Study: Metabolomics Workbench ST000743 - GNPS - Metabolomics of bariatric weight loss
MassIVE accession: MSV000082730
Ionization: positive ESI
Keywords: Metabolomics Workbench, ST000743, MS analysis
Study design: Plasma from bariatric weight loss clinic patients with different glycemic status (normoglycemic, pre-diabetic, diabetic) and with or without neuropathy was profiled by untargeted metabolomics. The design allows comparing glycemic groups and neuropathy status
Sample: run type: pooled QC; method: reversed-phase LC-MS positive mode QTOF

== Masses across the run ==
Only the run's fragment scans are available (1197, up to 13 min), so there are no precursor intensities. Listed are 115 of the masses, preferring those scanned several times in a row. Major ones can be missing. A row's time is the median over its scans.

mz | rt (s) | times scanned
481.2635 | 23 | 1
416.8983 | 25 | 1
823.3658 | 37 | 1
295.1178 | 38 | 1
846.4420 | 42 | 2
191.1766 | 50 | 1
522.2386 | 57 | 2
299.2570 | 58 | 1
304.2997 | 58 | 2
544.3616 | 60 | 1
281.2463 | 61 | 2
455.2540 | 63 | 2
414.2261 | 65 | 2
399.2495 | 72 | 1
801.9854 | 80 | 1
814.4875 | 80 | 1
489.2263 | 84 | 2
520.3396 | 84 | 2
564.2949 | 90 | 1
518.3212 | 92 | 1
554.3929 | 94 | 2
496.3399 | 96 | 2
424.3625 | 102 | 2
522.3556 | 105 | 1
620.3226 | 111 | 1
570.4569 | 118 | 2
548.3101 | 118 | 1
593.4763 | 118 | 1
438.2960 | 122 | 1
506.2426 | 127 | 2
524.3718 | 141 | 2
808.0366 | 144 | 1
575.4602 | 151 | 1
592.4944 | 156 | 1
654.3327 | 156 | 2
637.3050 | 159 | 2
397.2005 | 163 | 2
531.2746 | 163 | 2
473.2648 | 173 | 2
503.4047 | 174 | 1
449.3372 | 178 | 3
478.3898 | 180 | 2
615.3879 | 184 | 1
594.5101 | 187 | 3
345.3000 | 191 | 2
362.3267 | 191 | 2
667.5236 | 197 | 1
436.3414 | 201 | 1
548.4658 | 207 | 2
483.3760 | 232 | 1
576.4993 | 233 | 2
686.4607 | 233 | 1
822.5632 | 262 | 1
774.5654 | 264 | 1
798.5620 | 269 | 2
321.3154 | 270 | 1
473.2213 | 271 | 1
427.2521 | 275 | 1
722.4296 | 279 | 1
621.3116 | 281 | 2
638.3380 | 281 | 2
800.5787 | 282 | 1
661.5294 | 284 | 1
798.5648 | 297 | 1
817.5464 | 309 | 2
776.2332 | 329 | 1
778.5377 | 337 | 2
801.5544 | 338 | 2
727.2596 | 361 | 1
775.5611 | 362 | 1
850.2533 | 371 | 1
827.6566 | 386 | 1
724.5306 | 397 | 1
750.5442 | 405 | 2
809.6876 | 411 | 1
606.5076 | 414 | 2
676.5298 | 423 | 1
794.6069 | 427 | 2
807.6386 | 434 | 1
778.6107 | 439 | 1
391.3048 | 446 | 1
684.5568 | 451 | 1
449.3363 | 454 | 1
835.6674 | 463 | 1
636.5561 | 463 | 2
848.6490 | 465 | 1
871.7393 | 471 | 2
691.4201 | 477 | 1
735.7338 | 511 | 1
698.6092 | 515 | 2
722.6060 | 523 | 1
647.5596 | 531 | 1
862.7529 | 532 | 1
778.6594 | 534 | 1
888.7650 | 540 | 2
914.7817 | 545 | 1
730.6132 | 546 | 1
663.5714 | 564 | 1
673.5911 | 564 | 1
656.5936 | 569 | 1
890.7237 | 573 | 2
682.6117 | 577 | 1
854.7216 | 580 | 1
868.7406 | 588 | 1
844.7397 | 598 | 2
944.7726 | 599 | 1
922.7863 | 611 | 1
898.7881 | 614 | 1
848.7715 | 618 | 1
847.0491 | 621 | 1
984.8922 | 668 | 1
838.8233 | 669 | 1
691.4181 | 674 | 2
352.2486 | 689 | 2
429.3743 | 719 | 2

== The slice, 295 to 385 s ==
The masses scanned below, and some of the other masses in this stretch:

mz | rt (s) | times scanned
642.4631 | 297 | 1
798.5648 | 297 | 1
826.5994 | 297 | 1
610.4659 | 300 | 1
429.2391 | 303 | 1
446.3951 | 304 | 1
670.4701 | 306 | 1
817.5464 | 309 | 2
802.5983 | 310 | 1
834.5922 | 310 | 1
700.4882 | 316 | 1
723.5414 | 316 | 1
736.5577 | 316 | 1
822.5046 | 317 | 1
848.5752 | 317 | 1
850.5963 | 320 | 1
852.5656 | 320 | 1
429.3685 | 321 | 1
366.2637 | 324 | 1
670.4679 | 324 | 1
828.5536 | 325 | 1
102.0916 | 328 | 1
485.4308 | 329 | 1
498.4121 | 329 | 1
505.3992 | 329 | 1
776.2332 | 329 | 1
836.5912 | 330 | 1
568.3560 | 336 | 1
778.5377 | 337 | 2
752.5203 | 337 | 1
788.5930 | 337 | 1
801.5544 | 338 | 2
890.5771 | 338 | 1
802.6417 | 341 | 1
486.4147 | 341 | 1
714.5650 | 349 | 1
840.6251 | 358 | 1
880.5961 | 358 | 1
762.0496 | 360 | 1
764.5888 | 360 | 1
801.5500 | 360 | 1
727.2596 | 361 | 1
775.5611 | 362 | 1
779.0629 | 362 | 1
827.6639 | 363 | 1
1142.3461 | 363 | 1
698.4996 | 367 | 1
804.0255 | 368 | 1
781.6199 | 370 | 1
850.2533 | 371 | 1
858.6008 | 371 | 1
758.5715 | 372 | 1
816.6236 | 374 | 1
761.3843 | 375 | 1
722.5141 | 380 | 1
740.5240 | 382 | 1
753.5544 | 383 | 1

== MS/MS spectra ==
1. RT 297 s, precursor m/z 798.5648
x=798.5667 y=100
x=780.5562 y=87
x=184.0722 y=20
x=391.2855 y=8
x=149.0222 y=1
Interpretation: C44H81NO9P+; most likely C44H80NO9P as [M+H]+. No structure assigned. (p = 0.91).
Peaks: 391.2855: C24H39O4+; 780.5562: C44H79NO8P+; 798.5667: C44H81NO9P+ precursor

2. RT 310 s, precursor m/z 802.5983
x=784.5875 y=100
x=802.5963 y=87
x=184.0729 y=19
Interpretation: Probably PC 36:2;O, C44H84NO9P, as [M+H]+. A better scan would help confirm this. (p = 0.72).
Peaks: 184.0729: C5H15NO4P+; 784.5875: C44H83NO8P+; 802.5963: C44H85NO9P+ precursor

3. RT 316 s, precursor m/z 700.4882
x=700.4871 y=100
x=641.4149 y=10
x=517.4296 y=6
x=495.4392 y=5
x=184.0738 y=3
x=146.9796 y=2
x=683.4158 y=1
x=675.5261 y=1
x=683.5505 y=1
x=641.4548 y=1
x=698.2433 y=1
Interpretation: A weak lead: PC 28:0, C36H72NO8P, [M+Na]+. (p = 0.64).
Peaks: 641.4149: C33H63NaO8P+; 700.4871: C36H72NNaO8P+ precursor

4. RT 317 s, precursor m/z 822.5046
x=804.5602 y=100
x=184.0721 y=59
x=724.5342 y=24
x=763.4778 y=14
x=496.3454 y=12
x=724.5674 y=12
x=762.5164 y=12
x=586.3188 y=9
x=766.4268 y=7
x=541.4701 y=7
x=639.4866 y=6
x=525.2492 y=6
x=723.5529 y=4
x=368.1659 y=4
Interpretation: phosphatidylcholine; PC 40:12; C48H72NO8P; [M+H]+.
Peaks: 368.1659: C25H22NO2+

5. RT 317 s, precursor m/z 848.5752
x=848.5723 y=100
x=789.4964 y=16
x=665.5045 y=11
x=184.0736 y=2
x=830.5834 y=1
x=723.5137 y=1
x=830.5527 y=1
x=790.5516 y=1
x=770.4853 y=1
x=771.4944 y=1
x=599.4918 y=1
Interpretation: Composition C46H84NNaO9P+; not identified further.

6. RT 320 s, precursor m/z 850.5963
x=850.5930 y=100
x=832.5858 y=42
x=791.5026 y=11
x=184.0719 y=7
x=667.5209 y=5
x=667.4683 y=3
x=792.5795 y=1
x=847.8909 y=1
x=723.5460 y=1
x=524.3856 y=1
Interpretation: Probably PC 40:6;O, C48H84NO9P, as [M+H]+. (p = 0.83).
Peaks: 667.4683: C38H68O7P+; 667.5209: C43H72O3P+; 832.5858: C48H83NO8P+; 850.5930: C48H85NO9P+ precursor

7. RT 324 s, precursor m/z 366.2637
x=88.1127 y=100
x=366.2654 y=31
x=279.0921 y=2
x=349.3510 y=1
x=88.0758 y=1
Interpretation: Best ion formula, uncertain: C21H36NO4+. (p = 0.85).
Peaks: 88.1127: C5H14N+; 366.2654: C21H36NO4+ precursor

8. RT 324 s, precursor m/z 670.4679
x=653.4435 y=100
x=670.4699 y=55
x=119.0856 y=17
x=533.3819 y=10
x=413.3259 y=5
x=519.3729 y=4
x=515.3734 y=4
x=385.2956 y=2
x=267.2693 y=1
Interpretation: Best ion formula, uncertain: C40H64NO7+. (p = 0.87).
Peaks: 119.0856: C9H11+; 413.3259: C24H45O5+; 533.3819: C32H53O6+; 653.4435: C40H61O7+; 670.4699: C40H64NO7+ precursor

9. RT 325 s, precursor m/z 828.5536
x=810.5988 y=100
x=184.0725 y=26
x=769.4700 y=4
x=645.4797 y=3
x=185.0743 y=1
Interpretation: Best ion formula, uncertain: C48H79NO8P+.

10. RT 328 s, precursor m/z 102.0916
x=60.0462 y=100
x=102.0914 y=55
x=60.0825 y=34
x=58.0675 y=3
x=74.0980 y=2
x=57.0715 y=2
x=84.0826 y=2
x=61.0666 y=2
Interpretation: Best ion formula, uncertain: C5H12NO+.

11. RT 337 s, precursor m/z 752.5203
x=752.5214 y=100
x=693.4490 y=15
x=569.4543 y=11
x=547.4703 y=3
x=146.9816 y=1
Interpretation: C40H76NNaO8P+; most likely C40H76NO8P as [M+Na]+. No structure assigned. (p = 0.98).
Peaks: 146.9816: C2H5NaO4P+; 693.4490: C37H67NaO8P+; 752.5214: C40H76NNaO8P+ precursor

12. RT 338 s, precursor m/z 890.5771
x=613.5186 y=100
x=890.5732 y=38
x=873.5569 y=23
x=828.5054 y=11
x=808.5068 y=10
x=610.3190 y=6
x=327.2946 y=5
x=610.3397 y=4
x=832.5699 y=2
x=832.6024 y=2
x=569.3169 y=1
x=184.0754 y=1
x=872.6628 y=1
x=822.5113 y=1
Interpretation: PI 37:4, C46H81O13P, [M+NH4]+; phosphatidylinositol by its class-specific fragments. Sum composition; the individual chains are not resolved.
Peaks: 613.5186: C40H69O4+; 828.5054: C43H75NO12P+; 890.5732: C46H85NO13P+ precursor

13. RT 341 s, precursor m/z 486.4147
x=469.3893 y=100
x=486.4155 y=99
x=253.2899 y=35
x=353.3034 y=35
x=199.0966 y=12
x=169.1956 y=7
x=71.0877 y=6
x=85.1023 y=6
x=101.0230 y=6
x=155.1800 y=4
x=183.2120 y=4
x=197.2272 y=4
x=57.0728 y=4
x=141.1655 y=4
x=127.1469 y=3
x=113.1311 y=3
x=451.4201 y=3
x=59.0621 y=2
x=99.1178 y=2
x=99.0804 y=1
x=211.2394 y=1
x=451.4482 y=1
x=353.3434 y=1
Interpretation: C28H56NO5+; most likely C28H52O5 as [M+NH4]+. No structure assigned. (p = 0.97).
Peaks: 101.0230: C4H5O3+; 155.1800: C11H23+; 169.1956: C12H25+; 197.2272: C14H29+; 199.0966: C10H15O4+; 253.2899: C18H37+; 353.3034: C22H41O3+; 469.3893: C28H53O5+; 486.4155: C28H56NO5+ precursor

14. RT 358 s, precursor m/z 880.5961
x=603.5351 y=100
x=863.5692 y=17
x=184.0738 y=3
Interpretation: C45H87NO13P+; most likely C45H83O13P as [M+NH4]+. No structure assigned. (p = 1.00).
Peaks: 603.5351: C39H71O4+

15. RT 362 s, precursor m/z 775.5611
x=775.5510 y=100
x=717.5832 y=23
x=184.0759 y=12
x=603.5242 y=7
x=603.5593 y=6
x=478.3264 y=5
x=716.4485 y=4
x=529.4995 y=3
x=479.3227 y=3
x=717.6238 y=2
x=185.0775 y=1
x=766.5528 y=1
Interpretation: Best ion formula, uncertain: C41H80N2O9P+.

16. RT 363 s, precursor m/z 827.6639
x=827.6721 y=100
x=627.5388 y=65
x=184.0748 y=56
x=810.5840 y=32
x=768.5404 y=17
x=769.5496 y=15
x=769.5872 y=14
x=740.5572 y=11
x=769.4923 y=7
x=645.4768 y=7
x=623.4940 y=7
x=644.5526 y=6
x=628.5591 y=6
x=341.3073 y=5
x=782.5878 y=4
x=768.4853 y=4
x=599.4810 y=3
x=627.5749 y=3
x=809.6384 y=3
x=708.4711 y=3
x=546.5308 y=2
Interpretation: Best ion formula, uncertain: C47H92N2O7P+.

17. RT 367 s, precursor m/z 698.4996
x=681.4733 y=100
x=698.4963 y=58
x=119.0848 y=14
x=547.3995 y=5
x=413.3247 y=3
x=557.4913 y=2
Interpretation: Best ion formula, uncertain: C42H68NO7+. (p = 0.58).
Peaks: 119.0848: C9H11+; 547.3995: C33H55O6+; 681.4733: C42H65O7+; 698.4963: C42H68NO7+ precursor

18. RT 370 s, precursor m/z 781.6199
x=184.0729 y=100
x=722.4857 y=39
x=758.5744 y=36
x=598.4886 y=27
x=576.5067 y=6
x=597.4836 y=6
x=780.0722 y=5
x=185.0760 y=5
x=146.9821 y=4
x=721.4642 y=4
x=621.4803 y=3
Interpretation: Lipid SM 40:4;O2 (C45H85N2O6P, [M+H]+); chains and positions are not fixed.

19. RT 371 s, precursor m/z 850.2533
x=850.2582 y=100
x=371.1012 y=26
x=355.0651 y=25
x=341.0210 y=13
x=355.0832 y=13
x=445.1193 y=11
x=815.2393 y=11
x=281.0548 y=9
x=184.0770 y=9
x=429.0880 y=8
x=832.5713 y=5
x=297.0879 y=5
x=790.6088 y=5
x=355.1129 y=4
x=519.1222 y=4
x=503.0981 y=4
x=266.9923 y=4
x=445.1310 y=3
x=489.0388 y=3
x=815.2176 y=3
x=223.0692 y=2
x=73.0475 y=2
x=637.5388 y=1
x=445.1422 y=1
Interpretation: Likely siloxane background ion. A better scan would help confirm this. (p = 0.93)

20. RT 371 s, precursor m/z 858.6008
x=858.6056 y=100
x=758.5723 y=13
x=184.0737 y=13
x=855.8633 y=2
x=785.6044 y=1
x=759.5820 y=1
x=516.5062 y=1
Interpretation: Lipid: PC 42:8 (C50H84NO8P, [M+H]+). Sum composition; the individual chains are not resolved.
Peaks: 184.0737: C5H15NO4P+; 858.6056: C50H85NO8P+ precursor

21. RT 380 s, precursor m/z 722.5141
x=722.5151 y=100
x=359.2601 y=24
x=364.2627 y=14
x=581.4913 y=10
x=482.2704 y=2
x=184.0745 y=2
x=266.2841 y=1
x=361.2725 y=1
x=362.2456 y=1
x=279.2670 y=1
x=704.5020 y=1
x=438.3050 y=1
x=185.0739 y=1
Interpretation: Composition C41H73NO7P+; not identified further. (p = 1.00).
Peaks: 266.2841: C18H36N+; 279.2670: C19H35O+; 361.2725: C23H37O3+; 362.2456: C18H37NO4P+; 704.5020: C41H71NO6P+; 722.5151: C41H73NO7P+ precursor

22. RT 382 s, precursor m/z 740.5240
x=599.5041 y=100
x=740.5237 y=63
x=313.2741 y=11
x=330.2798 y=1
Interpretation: Composition C41H75NO8P+; not identified further. (p = 1.00). Class: Glycerophospholipids.
Peaks: 313.2741: C19H37O3+; 599.5041: C39H67O4+; 740.5237: C41H75NO8P+ precursor

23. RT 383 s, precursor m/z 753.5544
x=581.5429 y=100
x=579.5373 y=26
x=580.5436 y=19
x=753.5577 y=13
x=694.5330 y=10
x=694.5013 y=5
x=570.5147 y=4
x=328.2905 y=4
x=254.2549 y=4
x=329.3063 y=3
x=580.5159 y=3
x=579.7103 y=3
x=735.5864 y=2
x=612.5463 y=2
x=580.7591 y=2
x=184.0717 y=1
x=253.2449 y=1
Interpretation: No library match. Formula candidates: C42H78N2O7P+, score 0.23.

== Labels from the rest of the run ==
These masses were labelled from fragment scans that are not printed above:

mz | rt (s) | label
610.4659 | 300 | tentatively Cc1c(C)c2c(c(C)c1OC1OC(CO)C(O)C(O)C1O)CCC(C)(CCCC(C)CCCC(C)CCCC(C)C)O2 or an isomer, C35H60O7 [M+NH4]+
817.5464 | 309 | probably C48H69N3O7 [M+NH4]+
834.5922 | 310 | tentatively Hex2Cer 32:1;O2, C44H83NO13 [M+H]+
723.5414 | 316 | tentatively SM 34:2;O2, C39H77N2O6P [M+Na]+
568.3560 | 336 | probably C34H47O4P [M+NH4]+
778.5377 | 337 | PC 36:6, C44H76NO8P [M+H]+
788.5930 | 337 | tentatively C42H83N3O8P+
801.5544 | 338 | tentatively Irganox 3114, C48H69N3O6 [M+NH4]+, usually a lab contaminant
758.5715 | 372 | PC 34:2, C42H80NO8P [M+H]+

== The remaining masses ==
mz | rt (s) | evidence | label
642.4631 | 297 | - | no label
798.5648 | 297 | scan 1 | probably C44H80NO9P [M+H]+
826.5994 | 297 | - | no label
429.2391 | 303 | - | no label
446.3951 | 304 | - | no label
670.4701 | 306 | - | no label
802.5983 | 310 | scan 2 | likely PC 36:2;O, C44H84NO9P [M+H]+
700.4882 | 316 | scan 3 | tentatively PC 28:0, C36H72NO8P [M+Na]+
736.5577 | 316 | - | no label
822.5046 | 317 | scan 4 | PC 40:12, C48H72NO8P [M+H]+
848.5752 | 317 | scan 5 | probably C46H84NNaO9P+
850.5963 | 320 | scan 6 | likely PC 40:6;O, C48H84NO9P [M+H]+
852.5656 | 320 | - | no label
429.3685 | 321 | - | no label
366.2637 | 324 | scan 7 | tentatively C21H36NO4+
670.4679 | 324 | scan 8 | tentatively C40H64NO7+
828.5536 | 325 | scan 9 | tentatively C48H79NO8P+
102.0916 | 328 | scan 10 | tentatively C5H12NO+
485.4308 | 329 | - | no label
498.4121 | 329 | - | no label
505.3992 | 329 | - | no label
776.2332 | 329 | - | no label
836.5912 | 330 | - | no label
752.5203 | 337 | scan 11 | probably C40H76NO8P [M+Na]+
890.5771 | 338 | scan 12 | PI 37:4, C46H81O13P [M+NH4]+
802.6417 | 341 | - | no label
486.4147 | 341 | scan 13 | probably C28H52O5 [M+NH4]+
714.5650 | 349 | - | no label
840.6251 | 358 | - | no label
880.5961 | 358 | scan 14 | probably C45H83O13P [M+NH4]+
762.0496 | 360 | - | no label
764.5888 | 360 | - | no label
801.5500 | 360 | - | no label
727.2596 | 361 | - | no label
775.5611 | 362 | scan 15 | tentatively C41H80N2O9P+
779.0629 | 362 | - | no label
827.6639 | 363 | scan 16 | tentatively C47H92N2O7P+
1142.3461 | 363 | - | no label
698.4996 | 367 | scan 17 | tentatively C42H68NO7+
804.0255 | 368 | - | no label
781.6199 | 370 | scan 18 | likely SM 40:4;O2, C45H85N2O6P [M+H]+
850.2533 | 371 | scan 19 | probably a siloxane background ion
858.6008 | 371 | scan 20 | PC 42:8, C50H84NO8P [M+H]+
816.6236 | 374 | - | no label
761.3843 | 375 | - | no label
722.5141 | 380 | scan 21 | C41H73NO7P+
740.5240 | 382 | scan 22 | C41H75NO8P+
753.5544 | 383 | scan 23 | no label